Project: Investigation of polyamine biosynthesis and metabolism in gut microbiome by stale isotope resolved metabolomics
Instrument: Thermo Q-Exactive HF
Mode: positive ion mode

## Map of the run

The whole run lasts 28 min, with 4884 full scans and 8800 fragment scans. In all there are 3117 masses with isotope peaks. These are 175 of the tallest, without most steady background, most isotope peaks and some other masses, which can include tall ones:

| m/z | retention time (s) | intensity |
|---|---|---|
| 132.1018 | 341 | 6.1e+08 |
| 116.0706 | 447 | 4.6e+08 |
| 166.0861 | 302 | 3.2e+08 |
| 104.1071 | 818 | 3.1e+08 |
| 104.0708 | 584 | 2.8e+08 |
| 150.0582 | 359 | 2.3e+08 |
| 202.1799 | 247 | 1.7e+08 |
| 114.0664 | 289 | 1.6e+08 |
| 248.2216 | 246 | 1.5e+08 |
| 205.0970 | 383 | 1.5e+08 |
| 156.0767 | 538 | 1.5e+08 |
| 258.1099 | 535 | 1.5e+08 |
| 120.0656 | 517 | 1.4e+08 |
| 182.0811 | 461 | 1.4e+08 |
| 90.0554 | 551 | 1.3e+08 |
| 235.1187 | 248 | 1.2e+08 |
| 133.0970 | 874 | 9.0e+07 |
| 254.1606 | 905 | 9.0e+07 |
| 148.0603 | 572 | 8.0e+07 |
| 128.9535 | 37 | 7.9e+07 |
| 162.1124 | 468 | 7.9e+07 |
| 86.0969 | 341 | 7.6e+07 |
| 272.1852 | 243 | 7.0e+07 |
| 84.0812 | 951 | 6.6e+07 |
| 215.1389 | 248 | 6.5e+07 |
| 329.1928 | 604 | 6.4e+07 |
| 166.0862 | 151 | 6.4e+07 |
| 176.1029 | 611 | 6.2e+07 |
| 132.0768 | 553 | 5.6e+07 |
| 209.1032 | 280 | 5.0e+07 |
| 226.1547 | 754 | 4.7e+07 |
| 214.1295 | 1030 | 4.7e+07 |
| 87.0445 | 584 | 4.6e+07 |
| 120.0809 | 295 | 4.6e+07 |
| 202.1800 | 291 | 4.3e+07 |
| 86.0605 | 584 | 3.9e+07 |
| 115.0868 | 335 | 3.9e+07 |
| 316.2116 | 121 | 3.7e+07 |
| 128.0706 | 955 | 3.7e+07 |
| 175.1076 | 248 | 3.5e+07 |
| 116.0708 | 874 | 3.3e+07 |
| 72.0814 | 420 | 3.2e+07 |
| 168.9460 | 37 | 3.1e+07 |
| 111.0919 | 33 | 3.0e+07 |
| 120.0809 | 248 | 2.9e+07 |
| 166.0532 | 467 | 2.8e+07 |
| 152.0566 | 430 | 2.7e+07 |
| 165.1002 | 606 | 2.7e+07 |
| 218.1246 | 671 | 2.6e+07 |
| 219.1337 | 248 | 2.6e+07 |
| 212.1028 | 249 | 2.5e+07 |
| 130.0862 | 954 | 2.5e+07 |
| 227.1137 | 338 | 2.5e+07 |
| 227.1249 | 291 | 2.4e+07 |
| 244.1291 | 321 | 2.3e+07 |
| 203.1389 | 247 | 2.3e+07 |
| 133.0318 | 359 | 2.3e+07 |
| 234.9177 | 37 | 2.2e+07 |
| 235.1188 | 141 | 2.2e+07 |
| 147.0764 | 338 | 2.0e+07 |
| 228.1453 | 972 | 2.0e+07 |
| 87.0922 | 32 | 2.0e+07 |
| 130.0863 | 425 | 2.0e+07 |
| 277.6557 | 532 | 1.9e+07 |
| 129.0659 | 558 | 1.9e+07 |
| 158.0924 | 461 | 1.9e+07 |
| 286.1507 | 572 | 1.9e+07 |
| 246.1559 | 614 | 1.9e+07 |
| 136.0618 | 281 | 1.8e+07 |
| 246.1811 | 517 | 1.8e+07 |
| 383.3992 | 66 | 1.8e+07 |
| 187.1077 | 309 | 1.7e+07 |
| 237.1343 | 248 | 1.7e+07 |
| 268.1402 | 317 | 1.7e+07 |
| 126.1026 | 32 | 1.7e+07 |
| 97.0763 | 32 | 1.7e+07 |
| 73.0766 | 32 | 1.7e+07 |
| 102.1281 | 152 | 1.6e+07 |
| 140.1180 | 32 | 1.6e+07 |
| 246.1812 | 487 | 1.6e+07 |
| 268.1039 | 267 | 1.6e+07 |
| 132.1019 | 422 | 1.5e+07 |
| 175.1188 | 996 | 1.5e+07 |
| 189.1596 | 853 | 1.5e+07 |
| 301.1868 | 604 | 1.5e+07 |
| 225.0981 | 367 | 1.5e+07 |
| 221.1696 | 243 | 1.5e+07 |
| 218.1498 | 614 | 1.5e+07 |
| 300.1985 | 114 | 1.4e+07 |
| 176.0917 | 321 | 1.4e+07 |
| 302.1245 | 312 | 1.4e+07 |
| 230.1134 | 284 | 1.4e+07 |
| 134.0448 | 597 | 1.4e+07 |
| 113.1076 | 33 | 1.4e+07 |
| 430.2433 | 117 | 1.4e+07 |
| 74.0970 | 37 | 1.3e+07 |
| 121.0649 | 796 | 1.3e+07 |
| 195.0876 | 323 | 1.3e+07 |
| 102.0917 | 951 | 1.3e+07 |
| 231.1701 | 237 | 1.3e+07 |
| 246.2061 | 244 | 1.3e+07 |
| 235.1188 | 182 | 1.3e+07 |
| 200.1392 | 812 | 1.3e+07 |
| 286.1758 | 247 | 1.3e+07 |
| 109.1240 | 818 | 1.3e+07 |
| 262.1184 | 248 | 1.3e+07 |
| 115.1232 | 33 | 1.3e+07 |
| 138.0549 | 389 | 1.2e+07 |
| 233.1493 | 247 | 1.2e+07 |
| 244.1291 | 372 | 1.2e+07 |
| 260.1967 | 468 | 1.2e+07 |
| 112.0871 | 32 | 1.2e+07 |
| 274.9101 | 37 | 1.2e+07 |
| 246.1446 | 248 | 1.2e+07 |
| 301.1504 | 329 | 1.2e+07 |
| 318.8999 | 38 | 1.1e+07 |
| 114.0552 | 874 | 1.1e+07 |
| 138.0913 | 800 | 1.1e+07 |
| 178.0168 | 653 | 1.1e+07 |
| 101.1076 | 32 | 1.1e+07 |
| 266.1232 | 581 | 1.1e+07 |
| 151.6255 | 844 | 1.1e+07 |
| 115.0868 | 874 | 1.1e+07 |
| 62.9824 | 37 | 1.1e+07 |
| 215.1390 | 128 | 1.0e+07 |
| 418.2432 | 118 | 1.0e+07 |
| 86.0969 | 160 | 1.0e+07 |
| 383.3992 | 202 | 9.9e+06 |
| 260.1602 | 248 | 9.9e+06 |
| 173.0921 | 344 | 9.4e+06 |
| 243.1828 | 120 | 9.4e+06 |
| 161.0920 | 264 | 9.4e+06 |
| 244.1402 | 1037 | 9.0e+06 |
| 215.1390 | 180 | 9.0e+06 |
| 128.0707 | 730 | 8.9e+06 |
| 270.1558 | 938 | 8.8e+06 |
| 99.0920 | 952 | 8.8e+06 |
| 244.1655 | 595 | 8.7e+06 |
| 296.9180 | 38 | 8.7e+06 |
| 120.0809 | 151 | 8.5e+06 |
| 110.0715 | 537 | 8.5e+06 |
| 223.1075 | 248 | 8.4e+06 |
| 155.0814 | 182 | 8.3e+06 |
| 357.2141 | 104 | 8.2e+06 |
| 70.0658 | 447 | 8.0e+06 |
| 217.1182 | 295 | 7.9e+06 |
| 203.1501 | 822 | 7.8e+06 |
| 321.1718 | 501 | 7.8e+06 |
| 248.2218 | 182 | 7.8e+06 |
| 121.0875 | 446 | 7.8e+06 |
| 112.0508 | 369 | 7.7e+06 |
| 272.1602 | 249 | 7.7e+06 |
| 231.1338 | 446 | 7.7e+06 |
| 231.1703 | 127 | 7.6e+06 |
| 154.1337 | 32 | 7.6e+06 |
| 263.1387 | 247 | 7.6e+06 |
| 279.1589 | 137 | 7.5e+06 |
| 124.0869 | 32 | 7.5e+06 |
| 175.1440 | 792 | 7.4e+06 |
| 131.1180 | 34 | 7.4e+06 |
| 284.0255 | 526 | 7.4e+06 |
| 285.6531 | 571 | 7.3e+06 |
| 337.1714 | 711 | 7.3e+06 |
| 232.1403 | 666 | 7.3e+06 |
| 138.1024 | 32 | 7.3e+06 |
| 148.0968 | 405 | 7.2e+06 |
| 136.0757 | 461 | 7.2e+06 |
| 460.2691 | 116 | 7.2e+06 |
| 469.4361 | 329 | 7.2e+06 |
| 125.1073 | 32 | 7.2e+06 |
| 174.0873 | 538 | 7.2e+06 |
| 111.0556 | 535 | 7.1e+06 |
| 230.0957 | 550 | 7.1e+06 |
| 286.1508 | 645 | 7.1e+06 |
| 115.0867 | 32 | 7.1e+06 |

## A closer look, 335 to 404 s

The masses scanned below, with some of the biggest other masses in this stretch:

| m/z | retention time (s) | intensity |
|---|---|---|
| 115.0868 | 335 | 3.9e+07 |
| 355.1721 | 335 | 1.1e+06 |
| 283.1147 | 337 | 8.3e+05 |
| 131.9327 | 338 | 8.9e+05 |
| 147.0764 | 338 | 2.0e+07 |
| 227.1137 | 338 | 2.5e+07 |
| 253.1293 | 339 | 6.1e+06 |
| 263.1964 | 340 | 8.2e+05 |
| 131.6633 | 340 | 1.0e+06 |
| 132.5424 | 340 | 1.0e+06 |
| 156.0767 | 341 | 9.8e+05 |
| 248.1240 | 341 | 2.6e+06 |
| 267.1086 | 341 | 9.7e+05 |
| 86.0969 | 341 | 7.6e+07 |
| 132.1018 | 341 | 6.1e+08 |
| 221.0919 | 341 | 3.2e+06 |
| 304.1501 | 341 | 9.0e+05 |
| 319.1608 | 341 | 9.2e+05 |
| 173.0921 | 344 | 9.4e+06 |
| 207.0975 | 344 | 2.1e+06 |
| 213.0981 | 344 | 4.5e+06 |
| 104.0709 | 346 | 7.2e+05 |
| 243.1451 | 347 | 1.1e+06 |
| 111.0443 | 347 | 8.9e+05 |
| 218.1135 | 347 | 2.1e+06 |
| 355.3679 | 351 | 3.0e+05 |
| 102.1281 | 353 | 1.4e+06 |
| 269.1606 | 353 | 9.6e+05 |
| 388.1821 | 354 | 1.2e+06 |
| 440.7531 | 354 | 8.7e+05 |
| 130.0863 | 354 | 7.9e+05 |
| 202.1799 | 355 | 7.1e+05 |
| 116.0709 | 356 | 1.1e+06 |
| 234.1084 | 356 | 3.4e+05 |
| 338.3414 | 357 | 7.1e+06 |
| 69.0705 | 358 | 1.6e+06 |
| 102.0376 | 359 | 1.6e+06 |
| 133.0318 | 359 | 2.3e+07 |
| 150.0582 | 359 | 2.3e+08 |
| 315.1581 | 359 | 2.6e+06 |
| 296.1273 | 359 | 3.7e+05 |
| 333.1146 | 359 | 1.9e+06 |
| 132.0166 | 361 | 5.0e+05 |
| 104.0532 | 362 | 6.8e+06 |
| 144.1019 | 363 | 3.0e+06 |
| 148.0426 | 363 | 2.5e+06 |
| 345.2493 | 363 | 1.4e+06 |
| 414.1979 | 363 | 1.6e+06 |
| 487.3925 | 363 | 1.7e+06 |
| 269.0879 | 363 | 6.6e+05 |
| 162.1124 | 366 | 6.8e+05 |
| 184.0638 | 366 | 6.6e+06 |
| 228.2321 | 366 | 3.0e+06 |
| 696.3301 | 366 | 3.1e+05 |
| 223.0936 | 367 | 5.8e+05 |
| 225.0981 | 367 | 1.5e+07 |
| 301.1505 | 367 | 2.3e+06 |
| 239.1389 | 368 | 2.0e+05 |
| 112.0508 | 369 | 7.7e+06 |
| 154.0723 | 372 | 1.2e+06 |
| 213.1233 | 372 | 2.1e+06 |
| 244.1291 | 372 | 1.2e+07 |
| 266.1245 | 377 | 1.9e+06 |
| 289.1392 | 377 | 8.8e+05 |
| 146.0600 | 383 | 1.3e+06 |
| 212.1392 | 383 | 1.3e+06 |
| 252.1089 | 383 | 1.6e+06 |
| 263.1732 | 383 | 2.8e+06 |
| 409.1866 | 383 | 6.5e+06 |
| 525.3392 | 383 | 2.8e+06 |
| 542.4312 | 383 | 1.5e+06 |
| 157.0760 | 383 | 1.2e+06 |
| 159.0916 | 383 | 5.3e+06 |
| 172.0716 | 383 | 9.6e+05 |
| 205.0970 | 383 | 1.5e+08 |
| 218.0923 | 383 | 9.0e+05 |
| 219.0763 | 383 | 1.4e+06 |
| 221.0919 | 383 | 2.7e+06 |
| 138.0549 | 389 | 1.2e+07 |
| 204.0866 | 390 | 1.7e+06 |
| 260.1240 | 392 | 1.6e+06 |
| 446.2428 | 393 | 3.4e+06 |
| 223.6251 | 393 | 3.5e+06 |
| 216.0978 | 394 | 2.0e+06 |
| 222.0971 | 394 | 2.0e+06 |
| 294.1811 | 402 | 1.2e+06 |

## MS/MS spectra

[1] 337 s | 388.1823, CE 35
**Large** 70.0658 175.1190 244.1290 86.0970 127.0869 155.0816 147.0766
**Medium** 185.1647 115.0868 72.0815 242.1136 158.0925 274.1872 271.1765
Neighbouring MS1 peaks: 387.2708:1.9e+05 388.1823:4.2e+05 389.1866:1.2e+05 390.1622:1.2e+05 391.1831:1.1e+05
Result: Likely formula C15H25N5O7 ([M+H]+, ion C15H26N5O7+). (p = 0.72). Class: Polypeptides. A better scan would help confirm this.
Peak assignments: m/z 70.0658 C4H8N+; m/z 72.0815 C4H10N+; m/z 86.0970 C5H12N+; m/z 115.0868 C5H11N2O+; m/z 127.0869 C6H11N2O+; m/z 147.0766 C5H11N2O3+; m/z 155.0816 C7H11N2O2+; m/z 158.0925 C6H12N3O2+; m/z 175.1190 C6H15N4O2+; m/z 185.1647 C10H21N2O+; m/z 242.1136 C10H16N3O4+; m/z 244.1290 C10H18N3O4+; m/z 271.1765 C12H23N4O3+; m/z 274.1872 C11H24N5O3+

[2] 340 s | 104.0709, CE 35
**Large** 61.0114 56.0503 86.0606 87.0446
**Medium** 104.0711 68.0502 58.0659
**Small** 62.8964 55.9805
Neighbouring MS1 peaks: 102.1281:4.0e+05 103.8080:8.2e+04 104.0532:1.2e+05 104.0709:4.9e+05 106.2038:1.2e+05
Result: Likely formula C4H9NO2 ([M+H]+, ion C4H10NO2+). (p = 0.96).
Chance of each structure for C4H9NO2 [M+H]+: 3-aminoisobutanoic acid, CC(CN)C(=O)O: 0.47; none of these: 0.53
Peak assignments: m/z 56.0503 C3H6N+; m/z 58.0659 C3H8N+; m/z 68.0502 C4H6N+; m/z 86.0606 C4H8NO+; m/z 87.0446 C4H7O2+; m/z 104.0711 C4H10NO2+ precursor

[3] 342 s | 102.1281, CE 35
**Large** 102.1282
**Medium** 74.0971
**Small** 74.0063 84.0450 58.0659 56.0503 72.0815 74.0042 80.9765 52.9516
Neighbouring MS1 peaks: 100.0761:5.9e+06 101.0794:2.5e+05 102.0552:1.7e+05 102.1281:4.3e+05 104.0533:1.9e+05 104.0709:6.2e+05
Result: Likely formula C6H15N ([M+H]+, ion C6H16N+).

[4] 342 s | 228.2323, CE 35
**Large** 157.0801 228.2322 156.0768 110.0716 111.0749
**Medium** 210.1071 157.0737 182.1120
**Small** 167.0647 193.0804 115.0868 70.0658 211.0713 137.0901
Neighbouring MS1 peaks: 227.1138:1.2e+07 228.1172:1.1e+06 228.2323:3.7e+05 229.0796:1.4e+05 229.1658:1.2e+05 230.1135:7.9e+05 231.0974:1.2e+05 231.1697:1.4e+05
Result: Composition C14H30NO+; not identified further. A better scan would help confirm this. Much of the strong signal is not assigned to this ion. The spectrum may be mixed.

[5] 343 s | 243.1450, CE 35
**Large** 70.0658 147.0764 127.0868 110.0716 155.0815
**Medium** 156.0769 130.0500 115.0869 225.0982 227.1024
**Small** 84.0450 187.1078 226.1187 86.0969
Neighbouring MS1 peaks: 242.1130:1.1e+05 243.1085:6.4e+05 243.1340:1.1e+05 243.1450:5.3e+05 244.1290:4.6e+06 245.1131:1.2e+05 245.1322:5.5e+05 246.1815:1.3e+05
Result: Likely formula C10H18N4O3 ([M+H]+, ion C10H19N4O3+). (p = 0.78) The spectrum may be mixed.
Peak assignments: m/z 70.0658 C4H8N+; m/z 84.0450 C4H6NO+; m/z 86.0969 C5H12N+; m/z 110.0716 C5H8N3+; m/z 115.0869 C5H11N2O+; m/z 127.0868 C6H11N2O+; m/z 130.0500 C5H8NO3+; m/z 147.0764 C5H11N2O3+; m/z 155.0815 C7H11N2O2+; m/z 156.0769 C6H10N3O2+; m/z 187.1078 C8H15N2O3+; m/z 226.1187 C10H16N3O3+

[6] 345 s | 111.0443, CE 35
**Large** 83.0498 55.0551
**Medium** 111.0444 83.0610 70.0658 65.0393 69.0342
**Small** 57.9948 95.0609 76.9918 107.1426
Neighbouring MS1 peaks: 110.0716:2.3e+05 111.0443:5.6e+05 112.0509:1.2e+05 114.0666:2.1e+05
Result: Precursor loses CO to 83.0498, C2H2O to 69.0342, CH2O2 to 65.0393. Fragments with one fitting formula: 83.0498 C5H7O+, 69.0342 C4H5O+.

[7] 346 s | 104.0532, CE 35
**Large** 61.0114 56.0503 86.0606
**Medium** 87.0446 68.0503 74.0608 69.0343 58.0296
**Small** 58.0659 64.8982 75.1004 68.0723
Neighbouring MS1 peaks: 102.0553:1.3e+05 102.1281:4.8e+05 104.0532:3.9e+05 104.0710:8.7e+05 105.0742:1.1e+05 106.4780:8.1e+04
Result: Likely formula C4H9NS ([M+H]+, ion C4H10NS+). (p = 0.86) The spectrum may be mixed.
Peak assignments: m/z 56.0503 C3H6N+; m/z 58.0659 C3H8N+; m/z 61.0114 C2H5S+; m/z 68.0503 C4H6N+

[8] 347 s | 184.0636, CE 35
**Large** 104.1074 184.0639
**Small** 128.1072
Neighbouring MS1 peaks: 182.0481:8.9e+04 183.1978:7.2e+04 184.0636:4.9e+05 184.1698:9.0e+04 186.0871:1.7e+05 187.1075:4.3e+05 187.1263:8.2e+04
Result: Best ion formula, uncertain: C5H14NO4S+. This ion alone may not settle the call. (p = 0.70).
Peak assignments: m/z 104.1074 C5H14NO+; m/z 184.0639 C5H14NO4S+ precursor

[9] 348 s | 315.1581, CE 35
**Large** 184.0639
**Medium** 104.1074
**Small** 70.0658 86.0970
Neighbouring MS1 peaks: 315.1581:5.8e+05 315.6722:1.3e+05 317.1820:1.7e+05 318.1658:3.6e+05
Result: Fragments with one fitting formula: 104.1074 C5H14NO+, 70.0658 C4H8N+. Commonly read as 104.1074 (choline), though other structures fit.

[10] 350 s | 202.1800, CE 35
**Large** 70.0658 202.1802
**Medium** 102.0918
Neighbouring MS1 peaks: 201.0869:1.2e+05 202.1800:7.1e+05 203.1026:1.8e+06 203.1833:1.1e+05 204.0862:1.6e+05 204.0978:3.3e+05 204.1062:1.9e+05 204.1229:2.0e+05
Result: Tentatively 4-Hydroxy-1-(2-hydroxyethyl)-2,2,6,6-tetramethylpiperidine, CC1(C)CC(O)CC(C)(C)N1CCO (C11H23NO2, [M+H]+). (p = 0.50).
Chance of each structure for C11H23NO2 [M+H]+: 4-Hydroxy-1-(2-hydroxyethyl)-2,2,6,6-tetramethylpiperidine, CC1(C)CC(O)CC(C)(C)N1CCO: 0.50; 1-hydroxy-2,2,6-trimethyl-6-propylpiperidin-4-ol, CCCC1(C)CC(O)CC(C)(C)N1O: 0.08; 1-(2-hydroxyethyl)-2,2,5,5-tetramethylpiperidin-4-ol, CC1(C)CN(CCO)C(C)(C)CC1O: 0.08; 1-(2-hydroxyethyl)-2,2,5,6-tetramethylpiperidin-4-ol, CC1C(O)CC(C)(C)N(CCO)C1C: 0.05; 1-(1-hydroxyethyl)-2,2,6,6-tetramethylpiperidin-4-ol, CC(O)N1C(C)(C)CC(O)CC1(C)C: 0.04; none of these: 0.25
Peak assignments: m/z 70.0658 C4H8N+; m/z 102.0918 C5H12NO+; m/z 202.1802 C11H24NO2+ precursor

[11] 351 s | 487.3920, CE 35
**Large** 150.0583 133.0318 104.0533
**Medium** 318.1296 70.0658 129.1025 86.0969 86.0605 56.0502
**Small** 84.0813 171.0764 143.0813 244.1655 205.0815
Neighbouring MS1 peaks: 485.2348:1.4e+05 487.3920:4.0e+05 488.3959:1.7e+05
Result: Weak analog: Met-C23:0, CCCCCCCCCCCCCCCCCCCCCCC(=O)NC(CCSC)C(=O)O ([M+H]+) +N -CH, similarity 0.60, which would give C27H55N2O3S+. Ranked ion formulas (unconfirmed): C27H55N2O3S+ 0.26. Fragments with one fitting formula: 171.0764 C7H11N2O3+, 143.0813 C6H11N2O2+, 129.1025 C6H13N2O+, 86.0969 C5H12N+, 86.0605 C4H8NO+, 84.0813 C5H10N+, 70.0658 C4H8N+. Commonly read as 86.0969 (leucine or isoleucine immonium), 70.0658 (proline immonium), though other structures fit.

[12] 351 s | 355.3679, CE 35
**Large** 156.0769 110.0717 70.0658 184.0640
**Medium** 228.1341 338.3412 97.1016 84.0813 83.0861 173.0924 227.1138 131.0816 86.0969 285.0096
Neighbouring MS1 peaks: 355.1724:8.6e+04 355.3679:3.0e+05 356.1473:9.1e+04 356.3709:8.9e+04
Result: Best ion formula, uncertain: C22H47N2O+. A better scan would help confirm this.

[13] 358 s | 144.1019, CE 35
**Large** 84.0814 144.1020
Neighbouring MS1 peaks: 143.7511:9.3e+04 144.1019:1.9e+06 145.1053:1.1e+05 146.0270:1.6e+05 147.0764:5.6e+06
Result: Composition C7H14NO2+; not identified further. (p = 0.99).
Peak assignments: m/z 84.0814 C5H10N+; m/z 144.1020 C7H14NO2+ precursor

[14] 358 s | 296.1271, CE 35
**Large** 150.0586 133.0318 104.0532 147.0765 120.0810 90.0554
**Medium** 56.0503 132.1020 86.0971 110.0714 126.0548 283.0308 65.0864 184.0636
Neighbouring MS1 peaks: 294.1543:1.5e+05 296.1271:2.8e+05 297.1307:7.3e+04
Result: Ranked ion formulas (unconfirmed): C10H22N3O5S+ 0.70. If right, neutral C10H21N3O5S, [M+H]+. Assuming C10H22N3O5S+: assigned ions: 184.0636 C5H14NO4S+, 150.0586 C5H12NO2S+, 147.0765 C5H11N2O3+, 133.0318 C5H9O2S+, 132.1020 C6H14NO2+, 126.0548 C6H8NO2+, 120.0810 C8H10N+, 110.0714 C5H8N3+, 104.0532 C4H10NS+, 90.0554 C3H8NO2+, 86.0971 C5H12N+, 56.0503 C3H6N+.

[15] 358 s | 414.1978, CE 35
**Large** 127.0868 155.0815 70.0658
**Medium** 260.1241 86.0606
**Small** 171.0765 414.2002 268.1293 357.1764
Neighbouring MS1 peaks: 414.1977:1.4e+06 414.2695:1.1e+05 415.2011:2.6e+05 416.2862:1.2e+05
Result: Likely formula C17H27N5O7 ([M+H]+, ion C17H28N5O7+). (p = 0.97). Class: Polypeptides.
Chance of each structure for C17H27N5O7 [M+H]+: CC(NC(=O)CNC(=O)C1CC(O)CN1C(=O)C1CCCN1C(=O)CN)C(=O)O (in silico): 0.14; none of these: 0.86
Peak assignments: m/z 70.0658 C4H8N+; m/z 86.0606 C4H8NO+; m/z 127.0868 C6H11N2O+; m/z 155.0815 C7H11N2O2+; m/z 171.0765 C7H11N2O3+; m/z 260.1241 C10H18N3O5+; m/z 268.1293 C12H18N3O4+; m/z 414.2002 C17H28N5O7+ precursor

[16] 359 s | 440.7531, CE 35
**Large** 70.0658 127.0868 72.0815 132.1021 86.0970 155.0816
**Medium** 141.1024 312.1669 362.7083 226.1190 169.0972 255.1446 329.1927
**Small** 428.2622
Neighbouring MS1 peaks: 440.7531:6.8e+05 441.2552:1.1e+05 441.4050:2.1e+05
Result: Precursor loses C6H6 to 362.7083. Fragments with one fitting formula: 169.0972 C8H13N2O2+, 155.0816 C7H11N2O2+, 141.1024 C7H13N2O+, 132.1021 C6H14NO2+, 127.0868 C6H11N2O+, 86.0970 C5H12N+, 72.0815 C4H10N+. Commonly read as 86.0970 (leucine or isoleucine immonium), though other structures fit.

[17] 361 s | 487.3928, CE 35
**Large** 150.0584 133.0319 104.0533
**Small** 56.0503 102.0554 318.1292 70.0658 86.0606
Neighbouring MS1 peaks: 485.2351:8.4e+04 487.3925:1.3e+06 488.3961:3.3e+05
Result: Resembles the [M+H]+ spectrum of Met-C23:0 (CCCCCCCCCCCCCCCCCCCCCCC(=O)NC(CCSC)C(=O)O, m/z 486.3975); the precursor differs by +N -CH. Ion C27H55N2O3S+, neutral C27H54N2O3S. The scaffold is a hypothesis.
Peak assignments: m/z 56.0503 C3H6N+; m/z 70.0658 C4H8N+; m/z 102.0554 C4H8NO2+; m/z 104.0533 C4H10NS+; m/z 133.0319 C5H9O2S+; m/z 150.0584 C5H12NO2S+

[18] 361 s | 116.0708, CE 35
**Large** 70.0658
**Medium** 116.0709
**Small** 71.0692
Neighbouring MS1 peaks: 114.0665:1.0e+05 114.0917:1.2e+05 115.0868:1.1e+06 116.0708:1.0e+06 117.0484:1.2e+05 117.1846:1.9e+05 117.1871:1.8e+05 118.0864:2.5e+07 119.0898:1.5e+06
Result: Composition C5H10NO2+; not identified further. (p = 1.00). Class: Carboxylic acids and derivatives. May be an in-source fragment.
Peak assignments: m/z 70.0658 C4H8N+; m/z 116.0709 C5H10NO2+ precursor

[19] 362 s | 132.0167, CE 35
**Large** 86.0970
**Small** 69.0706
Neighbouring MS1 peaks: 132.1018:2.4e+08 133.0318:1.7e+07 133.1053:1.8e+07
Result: Unassigned. The spectrum may be mixed.

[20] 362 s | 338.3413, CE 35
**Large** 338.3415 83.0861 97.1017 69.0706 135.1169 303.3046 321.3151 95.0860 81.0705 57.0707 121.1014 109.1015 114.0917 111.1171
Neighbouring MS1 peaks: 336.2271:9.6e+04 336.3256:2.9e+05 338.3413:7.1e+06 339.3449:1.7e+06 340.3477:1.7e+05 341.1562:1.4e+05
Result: FA 22:1 amide, C22H43NO, [M+H]+ (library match). Belongs to fatty acid amide.
Peak assignments: m/z 57.0707 C4H9+; m/z 69.0706 C5H9+; m/z 81.0705 C6H9+; m/z 83.0861 C6H11+; m/z 95.0860 C7H11+; m/z 97.1017 C7H13+; m/z 109.1015 C8H13+; m/z 111.1171 C8H15+; m/z 114.0917 C6H12NO+; m/z 121.1014 C9H13+; m/z 135.1169 C10H15+; m/z 303.3046 C22H39+; m/z 321.3151 C22H41O+; m/z 338.3415 C22H44NO+ precursor

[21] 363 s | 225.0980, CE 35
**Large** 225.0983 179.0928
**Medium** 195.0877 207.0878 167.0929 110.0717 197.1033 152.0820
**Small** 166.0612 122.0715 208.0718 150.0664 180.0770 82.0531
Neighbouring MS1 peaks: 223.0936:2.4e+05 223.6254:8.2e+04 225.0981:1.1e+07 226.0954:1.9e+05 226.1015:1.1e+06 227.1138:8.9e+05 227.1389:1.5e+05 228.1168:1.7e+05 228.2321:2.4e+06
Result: Likely formula C9H12N4O3 ([M+H]+, ion C9H13N4O3+). (p = 0.97). Class: Carboxylic acids and derivatives.
Chance of each structure for C9H12N4O3 [M+H]+: O=C1NC(Cc2cnc[nH]2)C(=O)NC1CO (in silico): 0.15; none of these: 0.85
Peak assignments: m/z 110.0717 C5H8N3+; m/z 122.0715 C6H8N3+; m/z 150.0664 C7H8N3O+; m/z 152.0820 C7H10N3O+; m/z 166.0612 C7H8N3O2+; m/z 167.0929 C7H11N4O+; m/z 179.0928 C8H11N4O+; m/z 180.0770 C8H10N3O2+; m/z 195.0877 C8H11N4O2+; m/z 197.1033 C8H13N4O2+; m/z 207.0878 C9H11N4O2+; m/z 208.0718 C9H10N3O3+; m/z 225.0983 C9H13N4O3+ precursor

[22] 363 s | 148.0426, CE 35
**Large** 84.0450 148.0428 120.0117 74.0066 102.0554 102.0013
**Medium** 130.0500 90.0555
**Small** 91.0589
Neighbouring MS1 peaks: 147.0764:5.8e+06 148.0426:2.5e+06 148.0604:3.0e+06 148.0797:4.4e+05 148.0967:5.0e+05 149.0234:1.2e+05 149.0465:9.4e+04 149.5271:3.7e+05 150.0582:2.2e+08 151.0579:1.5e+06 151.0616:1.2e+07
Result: Composition C5H10NO2S+; not identified further. (p = 0.94). Class: Carboxylic acids and derivatives.
Chance of each structure: thiomorpholine-3-carboxylic acid, O=C(O)C1CSCCN1 as [M+H]+: 0.21; Hydroxyethylcysteine, NC(CSCCO)C(=O)O as [M+H-H2O]+: 0.16; none of these: 0.63
Peak assignments: m/z 74.0066 C2H4NS+; m/z 84.0450 C4H6NO+; m/z 90.0555 C3H8NO2+; m/z 102.0013 C3H4NOS+; m/z 102.0554 C4H8NO2+; m/z 120.0117 C3H6NO2S+; m/z 148.0428 C5H10NO2S+ precursor

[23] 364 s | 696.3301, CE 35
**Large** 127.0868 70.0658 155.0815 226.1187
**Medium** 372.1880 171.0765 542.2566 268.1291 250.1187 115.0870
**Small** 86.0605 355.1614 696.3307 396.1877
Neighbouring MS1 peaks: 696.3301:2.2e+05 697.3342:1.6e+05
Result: Fragments with one fitting formula: 171.0765 C7H11N2O3+, 155.0815 C7H11N2O2+, 127.0868 C6H11N2O+, 115.0870 C5H11N2O+, 86.0605 C4H8NO+, 70.0658 C4H8N+. Commonly read as 70.0658 (proline immonium), though other structures fit.

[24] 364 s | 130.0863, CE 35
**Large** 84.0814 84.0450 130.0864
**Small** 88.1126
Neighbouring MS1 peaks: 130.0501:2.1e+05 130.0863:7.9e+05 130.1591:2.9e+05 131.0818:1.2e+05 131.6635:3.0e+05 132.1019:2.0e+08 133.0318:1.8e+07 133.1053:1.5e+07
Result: Composition C6H12NO2+; not identified further. (p = 1.00). Class: Carboxylic acids and derivatives. May be an in-source fragment.
Peak assignments: m/z 84.0450 C4H6NO+; m/z 84.0814 C5H10N+; m/z 130.0864 C6H12NO2+ precursor

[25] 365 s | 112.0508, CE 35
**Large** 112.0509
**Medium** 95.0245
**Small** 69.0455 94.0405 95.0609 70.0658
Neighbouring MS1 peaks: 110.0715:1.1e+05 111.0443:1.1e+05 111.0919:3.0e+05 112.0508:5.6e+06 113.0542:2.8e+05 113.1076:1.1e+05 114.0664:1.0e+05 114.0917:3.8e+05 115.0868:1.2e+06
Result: Likely formula C4H5N3O ([M+H]+, ion C4H6N3O+). (p = 1.00). Class: Diazines.
Chance of each structure for C4H5N3O [M+H]+: Cytosine, N=c1ccnc(O)[nH]1: 0.28; none of these: 0.72
Peak assignments: m/z 69.0455 C3H5N2+; m/z 94.0405 C4H4N3+; m/z 95.0245 C4H3N2O+; m/z 112.0509 C4H6N3O+ precursor

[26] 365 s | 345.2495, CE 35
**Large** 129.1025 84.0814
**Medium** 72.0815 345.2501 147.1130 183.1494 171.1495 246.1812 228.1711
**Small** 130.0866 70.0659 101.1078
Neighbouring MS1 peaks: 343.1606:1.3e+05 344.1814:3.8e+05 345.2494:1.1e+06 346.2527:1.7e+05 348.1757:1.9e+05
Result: Likely formula C16H32N4O4 ([M+H]+, ion C16H33N4O4+). (p = 0.96). Class: Polypeptides.
Chance of each structure for C16H32N4O4 [M+H]+: Lys-Val-Val, CC(C)C(NC(=O)C(NC(=O)C(N)CCCCN)C(C)C)C(=O)O: 0.44; none of these: 0.56
Peak assignments: m/z 70.0659 C4H8N+; m/z 72.0815 C4H10N+; m/z 84.0814 C5H10N+; m/z 101.1078 C5H13N2+; m/z 129.1025 C6H13N2O+; m/z 130.0866 C6H12NO2+; m/z 147.1130 C6H15N2O2+; m/z 171.1495 C9H19N2O+; m/z 183.1494 C10H19N2O+; m/z 228.1711 C11H22N3O2+; m/z 246.1812 C11H24N3O3+; m/z 345.2501 C16H33N4O4+ precursor

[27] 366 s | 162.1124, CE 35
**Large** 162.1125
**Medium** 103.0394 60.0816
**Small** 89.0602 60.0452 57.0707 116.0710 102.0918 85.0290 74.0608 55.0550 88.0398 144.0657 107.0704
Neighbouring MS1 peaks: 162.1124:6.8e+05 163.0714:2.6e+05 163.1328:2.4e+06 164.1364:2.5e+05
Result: Composition C7H16NO3+; not identified further. (p = 1.00). Class: Organonitrogen compounds.
Peak assignments: m/z 55.0550 C4H7+; m/z 57.0707 C4H9+; m/z 60.0452 C2H6NO+; m/z 60.0816 C3H10N+; m/z 74.0608 C3H8NO+; m/z 85.0290 C4H5O2+; m/z 88.0398 C3H6NO2+; m/z 89.0602 C4H9O2+; m/z 102.0918 C5H12NO+; m/z 103.0394 C4H7O3+; m/z 107.0704 C4H11O3+; m/z 116.0710 C5H10NO2+; m/z 162.1125 C7H16NO3+ precursor

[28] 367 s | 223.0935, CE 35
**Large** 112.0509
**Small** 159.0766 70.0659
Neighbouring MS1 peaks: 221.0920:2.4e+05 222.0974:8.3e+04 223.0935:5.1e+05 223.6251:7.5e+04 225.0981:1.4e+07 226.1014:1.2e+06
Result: Comes out with scan 25, and together they fit one molecule, C4H5N3O, as [M+H]+ there and [2M+H]+ here. Tentatively Cytosine, N=c1ccnc(O)[nH]1 (C4H5N3O, [2M+H]+). This ion alone may not settle the call. (p = 0.65).
Peak assignments: m/z 70.0659 C4H8N+; m/z 112.0509 C4H6N3O+

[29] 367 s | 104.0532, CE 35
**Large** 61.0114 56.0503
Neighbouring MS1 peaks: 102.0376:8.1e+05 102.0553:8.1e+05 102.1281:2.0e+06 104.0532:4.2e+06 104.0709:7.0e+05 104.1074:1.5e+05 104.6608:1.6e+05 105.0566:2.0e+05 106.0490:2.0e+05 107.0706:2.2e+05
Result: Likely formula C4H9NS ([M+H]+, ion C4H10NS+). (p = 0.94).
Chance of each structure for C4H9NS [M+H]+: CSCCC=N (in silico): 0.17; 1-(methylsulfanylmethyl)aziridine, CSCN1CC1: 0.10; N-(methylsulfanylmethyl)ethenamine, C=CNCSC: 0.05; none of these: 0.68
Peak assignments: m/z 56.0503 C3H6N+; m/z 61.0114 C2H5S+

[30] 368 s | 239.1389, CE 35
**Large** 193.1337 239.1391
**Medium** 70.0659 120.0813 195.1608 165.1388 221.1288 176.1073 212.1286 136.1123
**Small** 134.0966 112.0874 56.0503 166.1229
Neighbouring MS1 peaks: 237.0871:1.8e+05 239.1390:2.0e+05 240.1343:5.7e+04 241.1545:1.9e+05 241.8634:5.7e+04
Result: Composition C12H19N2O3+; not identified further. (p = 0.98).
Peak assignments: m/z 56.0503 C3H6N+; m/z 70.0659 C4H8N+; m/z 120.0813 C8H10N+; m/z 134.0966 C9H12N+; m/z 136.1123 C9H14N+; m/z 165.1388 C10H17N2+; m/z 166.1229 C10H16NO+; m/z 176.1073 C11H14NO+; m/z 193.1337 C11H17N2O+; m/z 212.1286 C11H18NO3+; m/z 221.1288 C12H17N2O2+; m/z 239.1391 C12H19N2O3+ precursor

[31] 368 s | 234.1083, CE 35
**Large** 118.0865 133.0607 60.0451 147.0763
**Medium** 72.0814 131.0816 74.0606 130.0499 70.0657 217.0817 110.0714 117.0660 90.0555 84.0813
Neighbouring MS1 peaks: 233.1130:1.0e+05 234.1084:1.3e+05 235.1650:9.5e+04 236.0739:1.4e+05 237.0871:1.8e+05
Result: Composition C8H16N3O5+; not identified further. (p = 0.90). Class: Carboxylic acids and derivatives.
Peak assignments: m/z 60.0451 C2H6NO+; m/z 70.0657 C4H8N+; m/z 72.0814 C4H10N+; m/z 74.0606 C3H8NO+; m/z 84.0813 C5H10N+; m/z 90.0555 C3H8NO2+; m/z 110.0714 C5H8N3+; m/z 117.0660 C4H9N2O2+; m/z 118.0865 C5H12NO2+; m/z 130.0499 C5H8NO3+; m/z 131.0816 C5H11N2O2+; m/z 133.0607 C4H9N2O3+; m/z 147.0763 C5H11N2O3+; m/z 217.0817 C8H13N2O5+

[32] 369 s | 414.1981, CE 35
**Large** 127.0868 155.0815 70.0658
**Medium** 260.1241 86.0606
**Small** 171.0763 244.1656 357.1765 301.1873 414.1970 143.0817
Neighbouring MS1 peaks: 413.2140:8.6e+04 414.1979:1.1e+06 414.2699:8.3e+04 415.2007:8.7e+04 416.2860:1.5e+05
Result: Likely formula C17H27N5O7 ([M+H]+, ion C17H28N5O7+). (p = 0.96). Class: Polypeptides.
Chance of each structure for C17H27N5O7 [M+H]+: CC(NC(=O)CNC(=O)C1CC(O)CN1C(=O)C1CCCN1C(=O)CN)C(=O)O (in silico): 0.14; none of these: 0.86
Peak assignments: m/z 70.0658 C4H8N+; m/z 86.0606 C4H8NO+; m/z 127.0868 C6H11N2O+; m/z 143.0817 C6H11N2O2+; m/z 155.0815 C7H11N2O2+; m/z 171.0763 C7H11N2O3+; m/z 244.1656 C11H22N3O3+; m/z 260.1241 C10H18N3O5+; m/z 301.1873 C13H25N4O4+; m/z 414.1970 C17H28N5O7+ precursor

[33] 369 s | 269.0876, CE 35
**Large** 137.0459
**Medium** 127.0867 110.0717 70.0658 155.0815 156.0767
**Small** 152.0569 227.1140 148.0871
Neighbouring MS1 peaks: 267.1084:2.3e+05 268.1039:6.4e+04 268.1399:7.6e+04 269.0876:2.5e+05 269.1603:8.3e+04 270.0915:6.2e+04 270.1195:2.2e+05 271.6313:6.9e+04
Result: Likely formula C10H12N4O5 ([M+H]+, ion C10H13N4O5+). (p = 0.97).
Peak assignments: m/z 70.0658 C4H8N+; m/z 110.0717 C5H8N3+; m/z 127.0867 C6H11N2O+; m/z 137.0459 C5H5N4O+; m/z 148.0871 C8H10N3+; m/z 155.0815 C7H11N2O2+; m/z 156.0767 C6H10N3O2+

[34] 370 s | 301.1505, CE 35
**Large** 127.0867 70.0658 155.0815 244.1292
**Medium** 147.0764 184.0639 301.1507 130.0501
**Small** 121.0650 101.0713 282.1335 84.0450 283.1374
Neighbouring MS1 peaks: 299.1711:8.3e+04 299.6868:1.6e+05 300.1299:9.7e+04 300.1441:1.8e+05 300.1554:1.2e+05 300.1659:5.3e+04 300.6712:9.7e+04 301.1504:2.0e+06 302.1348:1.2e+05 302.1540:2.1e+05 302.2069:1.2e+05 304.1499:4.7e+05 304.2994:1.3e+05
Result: Likely formula C12H20N4O5 ([M+H]+, ion C12H21N4O5+). (p = 0.99). Class: Polypeptides.
Peak assignments: m/z 70.0658 C4H8N+; m/z 84.0450 C4H6NO+; m/z 101.0713 C4H9N2O+; m/z 121.0650 C8H9O+; m/z 127.0867 C6H11N2O+; m/z 130.0501 C5H8NO3+; m/z 147.0764 C5H11N2O3+; m/z 155.0815 C7H11N2O2+; m/z 184.0639 C11H8N2O+•; m/z 244.1292 C10H18N3O4+; m/z 301.1507 C12H21N4O5+ precursor

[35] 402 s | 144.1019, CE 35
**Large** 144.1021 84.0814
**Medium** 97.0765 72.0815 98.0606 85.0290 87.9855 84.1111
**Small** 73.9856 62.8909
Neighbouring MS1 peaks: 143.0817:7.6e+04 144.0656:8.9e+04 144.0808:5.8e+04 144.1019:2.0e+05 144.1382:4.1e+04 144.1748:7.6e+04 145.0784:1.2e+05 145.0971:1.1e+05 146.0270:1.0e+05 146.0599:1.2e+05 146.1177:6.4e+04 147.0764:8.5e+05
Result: Composition C7H14NO2+; not identified further. (p = 0.92).
Peak assignments: m/z 72.0815 C4H10N+; m/z 84.0814 C5H10N+; m/z 85.0290 C4H5O2+; m/z 98.0606 C5H8NO+; m/z 144.1021 C7H14NO2+ precursor

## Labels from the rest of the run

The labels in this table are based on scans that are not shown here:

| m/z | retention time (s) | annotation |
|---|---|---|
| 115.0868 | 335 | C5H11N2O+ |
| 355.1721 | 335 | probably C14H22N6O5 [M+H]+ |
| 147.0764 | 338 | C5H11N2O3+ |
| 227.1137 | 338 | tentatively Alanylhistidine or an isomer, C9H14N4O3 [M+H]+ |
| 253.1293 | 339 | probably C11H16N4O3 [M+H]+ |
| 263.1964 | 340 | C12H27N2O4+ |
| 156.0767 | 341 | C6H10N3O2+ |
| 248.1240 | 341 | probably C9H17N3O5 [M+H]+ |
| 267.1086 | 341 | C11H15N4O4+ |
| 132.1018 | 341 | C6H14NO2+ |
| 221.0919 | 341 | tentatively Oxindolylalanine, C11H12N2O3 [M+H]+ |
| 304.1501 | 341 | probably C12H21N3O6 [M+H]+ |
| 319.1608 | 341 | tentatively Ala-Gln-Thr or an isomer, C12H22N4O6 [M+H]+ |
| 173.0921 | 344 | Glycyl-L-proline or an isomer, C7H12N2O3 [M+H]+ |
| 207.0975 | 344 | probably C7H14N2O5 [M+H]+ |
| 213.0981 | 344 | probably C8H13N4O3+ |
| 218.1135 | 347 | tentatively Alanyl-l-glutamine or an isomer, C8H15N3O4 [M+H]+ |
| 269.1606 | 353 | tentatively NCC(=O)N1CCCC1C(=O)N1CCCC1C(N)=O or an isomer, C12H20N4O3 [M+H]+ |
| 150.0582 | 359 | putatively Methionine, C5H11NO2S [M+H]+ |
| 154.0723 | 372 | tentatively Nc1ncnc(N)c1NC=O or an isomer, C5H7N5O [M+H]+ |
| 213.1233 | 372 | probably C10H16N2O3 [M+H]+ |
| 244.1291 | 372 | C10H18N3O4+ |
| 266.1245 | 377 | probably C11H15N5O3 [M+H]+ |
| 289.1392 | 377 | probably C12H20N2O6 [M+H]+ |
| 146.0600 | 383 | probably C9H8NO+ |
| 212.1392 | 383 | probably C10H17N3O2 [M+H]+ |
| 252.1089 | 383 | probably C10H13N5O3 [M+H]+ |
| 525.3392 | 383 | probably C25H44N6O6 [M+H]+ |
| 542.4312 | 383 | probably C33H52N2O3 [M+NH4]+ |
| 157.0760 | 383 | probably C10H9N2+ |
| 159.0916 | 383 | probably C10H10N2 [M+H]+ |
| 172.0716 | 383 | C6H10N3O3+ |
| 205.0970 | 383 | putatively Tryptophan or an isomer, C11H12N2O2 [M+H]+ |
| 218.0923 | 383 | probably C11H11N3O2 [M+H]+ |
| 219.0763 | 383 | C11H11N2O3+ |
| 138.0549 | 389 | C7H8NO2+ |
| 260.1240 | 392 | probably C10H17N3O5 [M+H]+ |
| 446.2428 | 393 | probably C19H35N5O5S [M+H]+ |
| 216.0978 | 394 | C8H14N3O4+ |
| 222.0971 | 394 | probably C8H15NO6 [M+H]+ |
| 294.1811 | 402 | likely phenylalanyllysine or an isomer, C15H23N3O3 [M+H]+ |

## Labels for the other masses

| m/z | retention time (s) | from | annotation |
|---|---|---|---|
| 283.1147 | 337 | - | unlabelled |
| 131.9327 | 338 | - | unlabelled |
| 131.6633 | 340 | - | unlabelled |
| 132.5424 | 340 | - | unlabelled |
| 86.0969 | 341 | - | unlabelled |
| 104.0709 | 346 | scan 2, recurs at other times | probably C4H9NO2 [M+H]+ (perhaps background, or a peak's tail) |
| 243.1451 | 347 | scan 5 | probably C10H18N4O3 [M+H]+ (the spectrum may be mixed) |
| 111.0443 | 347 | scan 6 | unlabelled |
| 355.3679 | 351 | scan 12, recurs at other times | tentatively C22H47N2O+ (perhaps background, or a peak's tail) |
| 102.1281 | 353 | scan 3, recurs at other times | probably C6H15N [M+H]+ (perhaps background, or a peak's tail) |
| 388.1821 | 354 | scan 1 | probably C15H25N5O7 [M+H]+ |
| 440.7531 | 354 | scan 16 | unlabelled |
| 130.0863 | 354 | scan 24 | C6H12NO2+ |
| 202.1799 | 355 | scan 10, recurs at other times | tentatively 4-Hydroxy-1-(2-hydroxyethyl)-2,2,6,6-tetramethylpiperidine, C11H23NO2 [M+H]+, usually a lab contaminant (perhaps background, or a peak's tail) |
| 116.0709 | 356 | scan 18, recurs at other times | C5H10NO2+ (perhaps background, or a peak's tail) |
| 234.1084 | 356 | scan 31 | C8H16N3O5+ |
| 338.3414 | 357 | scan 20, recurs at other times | putatively FA 22:1 amide, C22H43NO [M+H]+, usually a lab contaminant (perhaps background, or a peak's tail) |
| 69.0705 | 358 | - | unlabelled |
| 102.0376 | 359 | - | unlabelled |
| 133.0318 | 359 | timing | probably [M+H-NH3]+ of the molecule that gives 150.0582 (putatively Methionine) |
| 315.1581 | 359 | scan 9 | unlabelled |
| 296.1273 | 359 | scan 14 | unlabelled |
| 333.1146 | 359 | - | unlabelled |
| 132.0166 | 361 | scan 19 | unlabelled |
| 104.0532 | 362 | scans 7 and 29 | probably C4H9NS [M+H]+ (the spectrum may be mixed) |
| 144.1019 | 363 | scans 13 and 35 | C7H14NO2+ |
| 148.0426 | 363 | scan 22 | C5H10NO2S+ |
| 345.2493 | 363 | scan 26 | probably C16H32N4O4 [M+H]+ |
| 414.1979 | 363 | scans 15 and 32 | probably C17H27N5O7 [M+H]+ |
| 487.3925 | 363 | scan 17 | probably C27H54N2O3S [M+H]+ |
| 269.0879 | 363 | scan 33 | probably C10H12N4O5 [M+H]+ |
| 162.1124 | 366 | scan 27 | C7H16NO3+ |
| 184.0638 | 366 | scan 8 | tentatively C5H14NO4S+ |
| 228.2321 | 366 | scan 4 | probably C14H30NO+ (the spectrum may be mixed) |
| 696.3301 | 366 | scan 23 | unlabelled |
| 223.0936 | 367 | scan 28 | tentatively Cytosine, C4H5N3O [2M+H]+ |
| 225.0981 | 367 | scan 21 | probably C9H12N4O3 [M+H]+ |
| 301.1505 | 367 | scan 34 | probably C12H20N4O5 [M+H]+ |
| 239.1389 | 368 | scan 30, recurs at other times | C12H19N2O3+ (perhaps background, or a peak's tail) |
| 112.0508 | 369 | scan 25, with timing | probably [M+H]+ of the molecule that gives 223.0936 (tentatively Cytosine) |
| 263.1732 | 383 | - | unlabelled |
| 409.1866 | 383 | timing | probably [2M+H]+ of the molecule that gives 205.0970 (putatively Tryptophan or an isomer) |
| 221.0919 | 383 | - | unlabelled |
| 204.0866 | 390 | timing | probably [M+H-H2O]+ of the molecule that gives 222.0971 (C8H15NO6) |
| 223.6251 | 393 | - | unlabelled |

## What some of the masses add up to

- At 359 s, 2 masses probably come from one molecule, putatively Methionine (C5H11NO2S): 150.0582 [M+H]+ and 133.0318 [M+H-NH3]+.
- At 367 s, 2 masses probably come from one molecule, tentatively Cytosine (C4H5N3O): 223.0936 [2M+H]+ and 112.0508 [M+H]+.
- At 383 s, 2 masses probably come from one molecule, putatively Tryptophan or an isomer (C11H12N2O2): 205.0970 [M+H]+ and 409.1866 [2M+H]+.
- At 394 s, 2 masses probably come from one molecule, C8H15NO6: 222.0971 [M+H]+ and 204.0866 [M+H-H2O]+.